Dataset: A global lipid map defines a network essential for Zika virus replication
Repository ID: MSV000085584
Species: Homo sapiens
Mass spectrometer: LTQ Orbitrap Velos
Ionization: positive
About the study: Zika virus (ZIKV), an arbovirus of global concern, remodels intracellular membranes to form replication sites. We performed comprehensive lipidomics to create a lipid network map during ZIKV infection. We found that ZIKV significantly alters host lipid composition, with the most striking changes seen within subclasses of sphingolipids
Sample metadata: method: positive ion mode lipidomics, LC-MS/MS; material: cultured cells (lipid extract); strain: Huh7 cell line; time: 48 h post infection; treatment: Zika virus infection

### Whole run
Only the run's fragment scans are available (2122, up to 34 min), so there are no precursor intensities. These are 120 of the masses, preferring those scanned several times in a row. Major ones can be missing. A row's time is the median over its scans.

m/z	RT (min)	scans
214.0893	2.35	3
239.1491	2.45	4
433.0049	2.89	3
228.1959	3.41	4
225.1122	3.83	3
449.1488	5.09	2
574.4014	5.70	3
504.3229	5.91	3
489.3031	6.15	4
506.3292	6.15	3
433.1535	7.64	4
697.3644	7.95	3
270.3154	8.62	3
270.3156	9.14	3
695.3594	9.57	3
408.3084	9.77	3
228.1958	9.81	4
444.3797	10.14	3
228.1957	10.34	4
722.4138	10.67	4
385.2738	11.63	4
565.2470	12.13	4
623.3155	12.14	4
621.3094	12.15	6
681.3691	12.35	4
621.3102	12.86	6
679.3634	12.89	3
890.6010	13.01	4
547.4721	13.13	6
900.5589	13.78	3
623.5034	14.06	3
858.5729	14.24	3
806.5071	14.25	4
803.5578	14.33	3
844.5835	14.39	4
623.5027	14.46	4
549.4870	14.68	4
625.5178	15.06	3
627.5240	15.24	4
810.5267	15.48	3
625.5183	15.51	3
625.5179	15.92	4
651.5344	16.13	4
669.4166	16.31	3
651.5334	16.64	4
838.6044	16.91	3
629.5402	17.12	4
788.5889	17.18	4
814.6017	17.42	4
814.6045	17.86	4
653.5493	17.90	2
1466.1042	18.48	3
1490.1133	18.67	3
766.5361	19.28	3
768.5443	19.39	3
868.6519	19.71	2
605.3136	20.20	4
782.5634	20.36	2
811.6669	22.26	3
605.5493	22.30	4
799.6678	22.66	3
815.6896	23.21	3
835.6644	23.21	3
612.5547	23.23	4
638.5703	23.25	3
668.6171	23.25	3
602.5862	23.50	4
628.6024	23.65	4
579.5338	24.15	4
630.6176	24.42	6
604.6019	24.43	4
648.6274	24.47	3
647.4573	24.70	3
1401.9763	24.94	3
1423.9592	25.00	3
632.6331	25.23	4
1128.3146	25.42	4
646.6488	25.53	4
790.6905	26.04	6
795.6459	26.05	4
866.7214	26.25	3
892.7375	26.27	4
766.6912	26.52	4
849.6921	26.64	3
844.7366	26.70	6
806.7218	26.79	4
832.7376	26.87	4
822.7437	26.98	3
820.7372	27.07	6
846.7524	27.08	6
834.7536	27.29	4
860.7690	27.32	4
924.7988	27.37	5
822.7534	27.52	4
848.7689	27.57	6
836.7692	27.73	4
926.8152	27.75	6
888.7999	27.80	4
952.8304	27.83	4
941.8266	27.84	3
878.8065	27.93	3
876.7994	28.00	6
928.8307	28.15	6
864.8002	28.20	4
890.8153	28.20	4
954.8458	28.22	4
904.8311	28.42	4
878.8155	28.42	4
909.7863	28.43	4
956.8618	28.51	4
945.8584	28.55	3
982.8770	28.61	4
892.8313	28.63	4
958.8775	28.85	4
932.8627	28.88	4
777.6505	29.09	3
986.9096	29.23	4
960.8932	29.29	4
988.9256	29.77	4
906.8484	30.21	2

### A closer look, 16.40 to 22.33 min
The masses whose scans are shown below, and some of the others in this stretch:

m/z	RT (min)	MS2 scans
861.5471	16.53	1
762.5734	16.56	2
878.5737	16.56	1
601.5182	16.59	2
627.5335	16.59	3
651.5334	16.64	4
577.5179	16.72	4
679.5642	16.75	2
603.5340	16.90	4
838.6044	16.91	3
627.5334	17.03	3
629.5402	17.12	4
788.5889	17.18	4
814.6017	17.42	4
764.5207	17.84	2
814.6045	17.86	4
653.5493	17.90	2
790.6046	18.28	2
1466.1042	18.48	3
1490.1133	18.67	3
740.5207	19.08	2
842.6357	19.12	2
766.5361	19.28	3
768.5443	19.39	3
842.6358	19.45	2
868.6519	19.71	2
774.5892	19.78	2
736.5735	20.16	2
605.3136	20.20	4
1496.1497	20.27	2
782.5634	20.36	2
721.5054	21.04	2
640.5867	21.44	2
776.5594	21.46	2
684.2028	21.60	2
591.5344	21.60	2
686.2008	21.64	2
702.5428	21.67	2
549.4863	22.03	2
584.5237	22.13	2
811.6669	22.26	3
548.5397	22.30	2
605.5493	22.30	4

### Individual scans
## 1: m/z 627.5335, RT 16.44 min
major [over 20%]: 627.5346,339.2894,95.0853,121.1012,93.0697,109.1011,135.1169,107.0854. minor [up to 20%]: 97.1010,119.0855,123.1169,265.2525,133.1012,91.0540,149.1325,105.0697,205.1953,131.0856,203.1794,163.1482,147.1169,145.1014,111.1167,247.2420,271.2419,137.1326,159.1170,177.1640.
Likely formula C41H72O5 ([M+H-H2O]+, ion C41H71O4+). Estimated probability 0.96.
Annotated peaks: 91.0540 C7H7+; 93.0697 C7H9+; 95.0853 C7H11+; 97.1010 C7H13+; 105.0697 C8H9+; 107.0854 C8H11+; 109.1011 C8H13+; 111.1167 C8H15+; 119.0855 C9H11+; 121.1012 C9H13+; 123.1169 C9H15+; 131.0856 C10H11+; 133.1012 C10H13+; 135.1169 C10H15+; 137.1326 C10H17+; 145.1014 C11H13+; 147.1169 C11H15+; 149.1325 C11H17+; 159.1170 C12H15+; 163.1482 C12H19+; 177.1640 C13H21+; 203.1794 C15H23+; 205.1953 C15H25+; 247.2420 C18H31+; 265.2525 C18H33O+; 271.2419 C20H31+; 339.2894 C21H39O3+; 627.5346 precursor

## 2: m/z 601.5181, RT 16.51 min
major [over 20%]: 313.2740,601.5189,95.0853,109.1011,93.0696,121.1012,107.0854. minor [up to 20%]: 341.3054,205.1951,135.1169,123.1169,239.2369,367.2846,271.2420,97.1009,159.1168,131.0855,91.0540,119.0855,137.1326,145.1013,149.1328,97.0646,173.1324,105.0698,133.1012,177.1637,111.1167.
Ion formula probably C39H69O4+.
Annotated peaks: 91.0540 C7H7+; 93.0696 C7H9+; 95.0853 C7H11+; 97.0646 C6H9O+; 97.1009 C7H13+; 105.0698 C8H9+; 107.0854 C8H11+; 109.1011 C8H13+; 119.0855 C9H11+; 121.1012 C9H13+; 123.1169 C9H15+; 131.0855 C10H11+; 135.1169 C10H15+; 137.1326 C10H17+; 145.1013 C11H13+; 149.1328 C11H17+; 159.1168 C12H15+; 173.1324 C13H17+; 205.1951 C15H25+; 239.2369 C16H31O+; 271.2420 C20H31+; 313.2740 C19H37O3+; 341.3054 C21H41O3+; 367.2846 C22H39O4+; 601.5189 precursor

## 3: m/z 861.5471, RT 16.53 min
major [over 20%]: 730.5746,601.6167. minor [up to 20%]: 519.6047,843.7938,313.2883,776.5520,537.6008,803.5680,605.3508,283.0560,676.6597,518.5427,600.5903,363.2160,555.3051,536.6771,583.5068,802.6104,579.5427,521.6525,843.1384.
Ion formula probably C45H82O13P+. Another ion of the same compound would help confirm this. Much of the strong signal is not assigned to this ion.

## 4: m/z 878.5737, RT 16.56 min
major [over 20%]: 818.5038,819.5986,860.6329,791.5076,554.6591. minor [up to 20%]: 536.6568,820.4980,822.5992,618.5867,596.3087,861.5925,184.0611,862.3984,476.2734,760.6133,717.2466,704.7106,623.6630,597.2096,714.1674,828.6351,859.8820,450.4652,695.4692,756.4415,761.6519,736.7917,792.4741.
Ion formula probably C45H85NO13P+. Another ion of the same compound would help confirm this. Much of the strong signal is not assigned to this ion.

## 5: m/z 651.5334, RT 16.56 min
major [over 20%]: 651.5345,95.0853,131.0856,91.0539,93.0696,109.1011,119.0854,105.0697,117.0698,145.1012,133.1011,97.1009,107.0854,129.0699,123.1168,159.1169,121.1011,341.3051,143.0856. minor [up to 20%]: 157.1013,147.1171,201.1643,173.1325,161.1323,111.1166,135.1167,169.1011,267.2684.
Likely formula C43H72O5 ([M+H-H2O]+, ion C43H71O4+). Estimated probability 0.95.
Annotated peaks: 91.0539 C7H7+; 93.0696 C7H9+; 95.0853 C7H11+; 97.1009 C7H13+; 105.0697 C8H9+; 107.0854 C8H11+; 109.1011 C8H13+; 111.1166 C8H15+; 117.0698 C9H9+; 119.0854 C9H11+; 121.1011 C9H13+; 123.1168 C9H15+; 129.0699 C10H9+; 131.0856 C10H11+; 133.1011 C10H13+; 135.1167 C10H15+; 143.0856 C11H11+; 145.1012 C11H13+; 147.1171 C11H15+; 157.1013 C12H13+; 159.1169 C12H15+; 161.1323 C12H17+; 169.1011 C13H13+; 173.1325 C13H17+; 201.1643 C15H21+; 267.2684 C18H35O+; 341.3051 C21H41O3+; 651.5345 precursor

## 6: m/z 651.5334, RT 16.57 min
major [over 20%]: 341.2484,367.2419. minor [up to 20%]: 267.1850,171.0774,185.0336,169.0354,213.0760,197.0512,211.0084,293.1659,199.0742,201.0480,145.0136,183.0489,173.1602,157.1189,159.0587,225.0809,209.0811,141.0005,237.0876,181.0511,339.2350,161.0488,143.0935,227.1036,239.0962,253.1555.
The ion is C43H71O4+. This scan alone may not settle the call.

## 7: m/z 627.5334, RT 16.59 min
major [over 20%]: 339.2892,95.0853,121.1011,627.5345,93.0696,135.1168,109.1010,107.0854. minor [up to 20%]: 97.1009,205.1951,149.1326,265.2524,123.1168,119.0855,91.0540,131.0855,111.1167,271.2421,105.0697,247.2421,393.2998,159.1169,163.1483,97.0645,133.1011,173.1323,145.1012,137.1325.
Likely formula C41H72O5 ([M+H-H2O]+, ion C41H71O4+). Estimated probability 0.96.
Annotated peaks: 91.0540 C7H7+; 93.0696 C7H9+; 95.0853 C7H11+; 97.0645 C6H9O+; 97.1009 C7H13+; 105.0697 C8H9+; 107.0854 C8H11+; 109.1010 C8H13+; 111.1167 C8H15+; 119.0855 C9H11+; 121.1011 C9H13+; 123.1168 C9H15+; 131.0855 C10H11+; 133.1011 C10H13+; 135.1168 C10H15+; 137.1325 C10H17+; 145.1012 C11H13+; 149.1326 C11H17+; 159.1169 C12H15+; 163.1483 C12H19+; 173.1323 C13H17+; 205.1951 C15H25+; 247.2421 C18H31+; 265.2524 C18H33O+; 271.2421 C20H31+; 339.2892 C21H39O3+; 393.2998 C24H41O4+; 627.5345 precursor

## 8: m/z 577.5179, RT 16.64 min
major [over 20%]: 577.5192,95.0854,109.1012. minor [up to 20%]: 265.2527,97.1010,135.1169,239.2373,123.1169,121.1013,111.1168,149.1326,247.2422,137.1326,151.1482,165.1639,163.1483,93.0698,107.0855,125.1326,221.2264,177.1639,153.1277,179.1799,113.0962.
The ion is C37H69O4+. Estimated probability 1.00.
Annotated peaks: 93.0698 C7H9+; 95.0854 C7H11+; 97.1010 C7H13+; 107.0855 C8H11+; 109.1012 C8H13+; 111.1168 C8H15+; 121.1013 C9H13+; 123.1169 C9H15+; 125.1326 C9H17+; 135.1169 C10H15+; 137.1326 C10H17+; 149.1326 C11H17+; 151.1482 C11H19+; 153.1277 C10H17O+; 163.1483 C12H19+; 165.1639 C12H21+; 177.1639 C13H21+; 221.2264 C16H29+; 239.2373 C16H31O+; 247.2422 C18H31+; 265.2527 C18H33O+; 577.5192 precursor

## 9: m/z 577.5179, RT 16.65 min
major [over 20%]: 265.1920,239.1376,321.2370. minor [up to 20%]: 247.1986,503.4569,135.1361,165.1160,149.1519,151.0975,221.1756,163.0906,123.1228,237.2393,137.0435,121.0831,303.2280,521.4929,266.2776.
The ion is C37H69O4+. This scan alone may not settle the call.

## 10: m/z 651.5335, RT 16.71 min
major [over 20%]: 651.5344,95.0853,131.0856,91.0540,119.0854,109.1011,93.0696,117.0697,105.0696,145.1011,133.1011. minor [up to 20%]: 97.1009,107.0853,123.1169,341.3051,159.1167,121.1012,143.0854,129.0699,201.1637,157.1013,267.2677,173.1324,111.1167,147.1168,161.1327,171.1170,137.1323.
Likely formula C43H72O5 ([M+H-H2O]+, ion C43H71O4+). Estimated probability 0.95.
Annotated peaks: 91.0540 C7H7+; 93.0696 C7H9+; 95.0853 C7H11+; 97.1009 C7H13+; 105.0696 C8H9+; 107.0853 C8H11+; 109.1011 C8H13+; 111.1167 C8H15+; 117.0697 C9H9+; 119.0854 C9H11+; 121.1012 C9H13+; 123.1169 C9H15+; 129.0699 C10H9+; 131.0856 C10H11+; 133.1011 C10H13+; 137.1323 C10H17+; 143.0854 C11H11+; 145.1011 C11H13+; 147.1168 C11H15+; 157.1013 C12H13+; 159.1167 C12H15+; 161.1327 C12H17+; 171.1170 C13H15+; 173.1324 C13H17+; 201.1637 C15H21+; 267.2677 C18H35O+; 341.3051 C21H41O3+; 651.5344 precursor

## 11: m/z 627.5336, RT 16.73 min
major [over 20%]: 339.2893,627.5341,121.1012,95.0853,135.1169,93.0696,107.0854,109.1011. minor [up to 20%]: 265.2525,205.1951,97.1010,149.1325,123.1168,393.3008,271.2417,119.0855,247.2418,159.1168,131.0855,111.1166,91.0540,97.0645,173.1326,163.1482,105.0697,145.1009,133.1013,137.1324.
Likely formula C41H72O5 ([M+H-H2O]+, ion C41H71O4+). Estimated probability 0.95. Likely class: Glycerolipids.
Annotated peaks: 91.0540 C7H7+; 93.0696 C7H9+; 95.0853 C7H11+; 97.0645 C6H9O+; 97.1010 C7H13+; 105.0697 C8H9+; 107.0854 C8H11+; 109.1011 C8H13+; 111.1166 C8H15+; 119.0855 C9H11+; 121.1012 C9H13+; 123.1168 C9H15+; 131.0855 C10H11+; 133.1013 C10H13+; 135.1169 C10H15+; 137.1324 C10H17+; 145.1009 C11H13+; 149.1325 C11H17+; 159.1168 C12H15+; 163.1482 C12H19+; 173.1326 C13H17+; 205.1951 C15H25+; 247.2418 C18H31+; 265.2525 C18H33O+; 271.2417 C20H31+; 339.2893 C21H39O3+; 393.3008 C24H41O4+; 627.5341 precursor

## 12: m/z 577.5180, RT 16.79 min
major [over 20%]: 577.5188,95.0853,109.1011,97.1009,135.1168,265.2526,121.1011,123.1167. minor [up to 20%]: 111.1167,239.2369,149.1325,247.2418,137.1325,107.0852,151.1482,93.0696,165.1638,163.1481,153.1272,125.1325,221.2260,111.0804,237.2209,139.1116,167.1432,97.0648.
The ion is C37H69O4+. Estimated probability 1.00.
Annotated peaks: 93.0696 C7H9+; 95.0853 C7H11+; 97.1009 C7H13+; 107.0852 C8H11+; 109.1011 C8H13+; 111.0804 C7H11O+; 111.1167 C8H15+; 121.1011 C9H13+; 123.1167 C9H15+; 125.1325 C9H17+; 135.1168 C10H15+; 137.1325 C10H17+; 149.1325 C11H17+; 151.1482 C11H19+; 153.1272 C10H17O+; 163.1481 C12H19+; 165.1638 C12H21+; 221.2260 C16H29+; 237.2209 C16H29O+; 239.2369 C16H31O+; 247.2418 C18H31+; 265.2526 C18H33O+; 577.5188 precursor

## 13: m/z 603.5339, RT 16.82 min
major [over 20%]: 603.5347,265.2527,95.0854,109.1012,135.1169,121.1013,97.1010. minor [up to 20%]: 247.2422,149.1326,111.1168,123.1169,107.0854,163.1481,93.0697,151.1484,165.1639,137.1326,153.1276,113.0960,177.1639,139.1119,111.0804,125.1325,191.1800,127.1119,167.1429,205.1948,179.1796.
Likely formula C39H72O5 ([M+H-H2O]+, ion C39H71O4+). Estimated probability 0.96. Likely class: Glycerolipids.
Annotated peaks: 93.0697 C7H9+; 95.0854 C7H11+; 97.1010 C7H13+; 107.0854 C8H11+; 109.1012 C8H13+; 111.0804 C7H11O+; 111.1168 C8H15+; 113.0960 C7H13O+; 121.1013 C9H13+; 123.1169 C9H15+; 125.1325 C9H17+; 127.1119 C8H15O+; 135.1169 C10H15+; 137.1326 C10H17+; 139.1119 C9H15O+; 149.1326 C11H17+; 151.1484 C11H19+; 153.1276 C10H17O+; 163.1481 C12H19+; 165.1639 C12H21+; 167.1429 C11H19O+; 177.1639 C13H21+; 191.1800 C14H23+; 247.2422 C18H31+; 265.2527 C18H33O+; 603.5347 precursor

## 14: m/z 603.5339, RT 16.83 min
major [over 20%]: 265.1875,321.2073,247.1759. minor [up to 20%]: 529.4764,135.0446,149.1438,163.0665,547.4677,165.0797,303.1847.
The ion is C39H71O4+. This scan alone may not settle the call.

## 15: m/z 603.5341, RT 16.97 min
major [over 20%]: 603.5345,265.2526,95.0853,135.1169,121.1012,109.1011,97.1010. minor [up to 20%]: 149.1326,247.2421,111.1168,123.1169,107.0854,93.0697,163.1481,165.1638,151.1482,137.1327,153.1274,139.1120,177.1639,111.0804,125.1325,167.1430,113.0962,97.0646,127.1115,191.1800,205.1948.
Likely formula C39H72O5 ([M+H-H2O]+, ion C39H71O4+). Estimated probability 0.96.
Annotated peaks: 93.0697 C7H9+; 95.0853 C7H11+; 97.1010 C7H13+; 107.0854 C8H11+; 109.1011 C8H13+; 111.0804 C7H11O+; 111.1168 C8H15+; 113.0962 C7H13O+; 121.1012 C9H13+; 123.1169 C9H15+; 125.1325 C9H17+; 135.1169 C10H15+; 137.1327 C10H17+; 139.1120 C9H15O+; 149.1326 C11H17+; 151.1482 C11H19+; 153.1274 C10H17O+; 163.1481 C12H19+; 165.1638 C12H21+; 167.1430 C11H19O+; 177.1639 C13H21+; 247.2421 C18H31+; 265.2526 C18H33O+; 603.5345 precursor

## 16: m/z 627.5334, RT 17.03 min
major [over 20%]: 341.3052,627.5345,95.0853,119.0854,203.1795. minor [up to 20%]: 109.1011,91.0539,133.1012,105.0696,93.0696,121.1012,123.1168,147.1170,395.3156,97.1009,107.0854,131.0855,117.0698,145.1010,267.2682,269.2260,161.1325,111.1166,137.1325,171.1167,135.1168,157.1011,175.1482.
Ion formula probably C41H71O4+.
Annotated peaks: 91.0539 C7H7+; 93.0696 C7H9+; 95.0853 C7H11+; 97.1009 C7H13+; 105.0696 C8H9+; 107.0854 C8H11+; 109.1011 C8H13+; 111.1166 C8H15+; 117.0698 C9H9+; 119.0854 C9H11+; 121.1012 C9H13+; 123.1168 C9H15+; 131.0855 C10H11+; 133.1012 C10H13+; 135.1168 C10H15+; 137.1325 C10H17+; 145.1010 C11H13+; 147.1170 C11H15+; 157.1011 C12H13+; 161.1325 C12H17+; 171.1167 C13H15+; 175.1482 C13H19+; 203.1795 C15H23+; 267.2682 C18H35O+; 269.2260 C20H29+; 341.3052 C21H41O3+; 395.3156 C24H43O4+; 627.5345 precursor

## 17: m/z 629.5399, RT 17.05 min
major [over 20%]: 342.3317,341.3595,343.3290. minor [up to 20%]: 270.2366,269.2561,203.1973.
Ion formula probably C41H71O4+. What was isolated is the M+2 isotope of that ion.

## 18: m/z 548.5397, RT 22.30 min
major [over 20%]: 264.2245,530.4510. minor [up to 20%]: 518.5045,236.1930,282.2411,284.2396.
The ion is C36H70NO2+. This scan alone may not settle the call. Much of the strong signal is not assigned to this ion.

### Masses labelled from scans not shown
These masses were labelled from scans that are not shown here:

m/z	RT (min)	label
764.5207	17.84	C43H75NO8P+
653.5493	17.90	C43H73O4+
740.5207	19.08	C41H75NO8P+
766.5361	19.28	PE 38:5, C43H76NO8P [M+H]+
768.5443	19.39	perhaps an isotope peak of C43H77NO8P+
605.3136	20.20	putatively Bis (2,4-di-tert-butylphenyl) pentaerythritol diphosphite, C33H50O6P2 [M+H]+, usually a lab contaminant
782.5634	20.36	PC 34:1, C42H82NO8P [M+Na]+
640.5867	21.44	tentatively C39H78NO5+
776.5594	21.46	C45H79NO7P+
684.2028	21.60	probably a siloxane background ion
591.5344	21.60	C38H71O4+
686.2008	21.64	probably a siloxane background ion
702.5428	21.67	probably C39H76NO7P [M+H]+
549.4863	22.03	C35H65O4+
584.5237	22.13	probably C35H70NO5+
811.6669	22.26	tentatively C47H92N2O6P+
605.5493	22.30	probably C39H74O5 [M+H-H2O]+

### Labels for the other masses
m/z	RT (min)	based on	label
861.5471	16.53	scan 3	tentatively C45H82O13P+ (the spectrum may be mixed)
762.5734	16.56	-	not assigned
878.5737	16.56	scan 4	tentatively C45H85NO13P+ (the spectrum may be mixed)
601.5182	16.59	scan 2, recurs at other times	tentatively C39H69O4+ (perhaps background, or a peak's tail)
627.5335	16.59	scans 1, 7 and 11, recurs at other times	probably C41H72O5 [M+H-H2O]+ (perhaps background, or a peak's tail)
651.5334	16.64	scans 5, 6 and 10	probably C43H72O5 [M+H-H2O]+
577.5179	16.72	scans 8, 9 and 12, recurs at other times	C37H69O4+ (perhaps background, or a peak's tail)
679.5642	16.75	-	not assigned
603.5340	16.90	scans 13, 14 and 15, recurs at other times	probably C39H72O5 [M+H-H2O]+ (perhaps background, or a peak's tail)
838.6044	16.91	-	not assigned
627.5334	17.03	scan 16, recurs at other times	tentatively C41H71O4+ (perhaps background, or a peak's tail)
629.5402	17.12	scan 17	perhaps an isotope peak of C41H71O4+
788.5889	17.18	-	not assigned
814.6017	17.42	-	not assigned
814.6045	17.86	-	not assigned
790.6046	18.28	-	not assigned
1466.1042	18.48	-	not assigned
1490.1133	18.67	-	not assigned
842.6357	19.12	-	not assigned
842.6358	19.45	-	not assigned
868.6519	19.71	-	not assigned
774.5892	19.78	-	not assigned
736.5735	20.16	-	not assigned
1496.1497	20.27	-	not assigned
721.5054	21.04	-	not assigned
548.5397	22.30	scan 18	probably C36H70NO2+ (the spectrum may be mixed)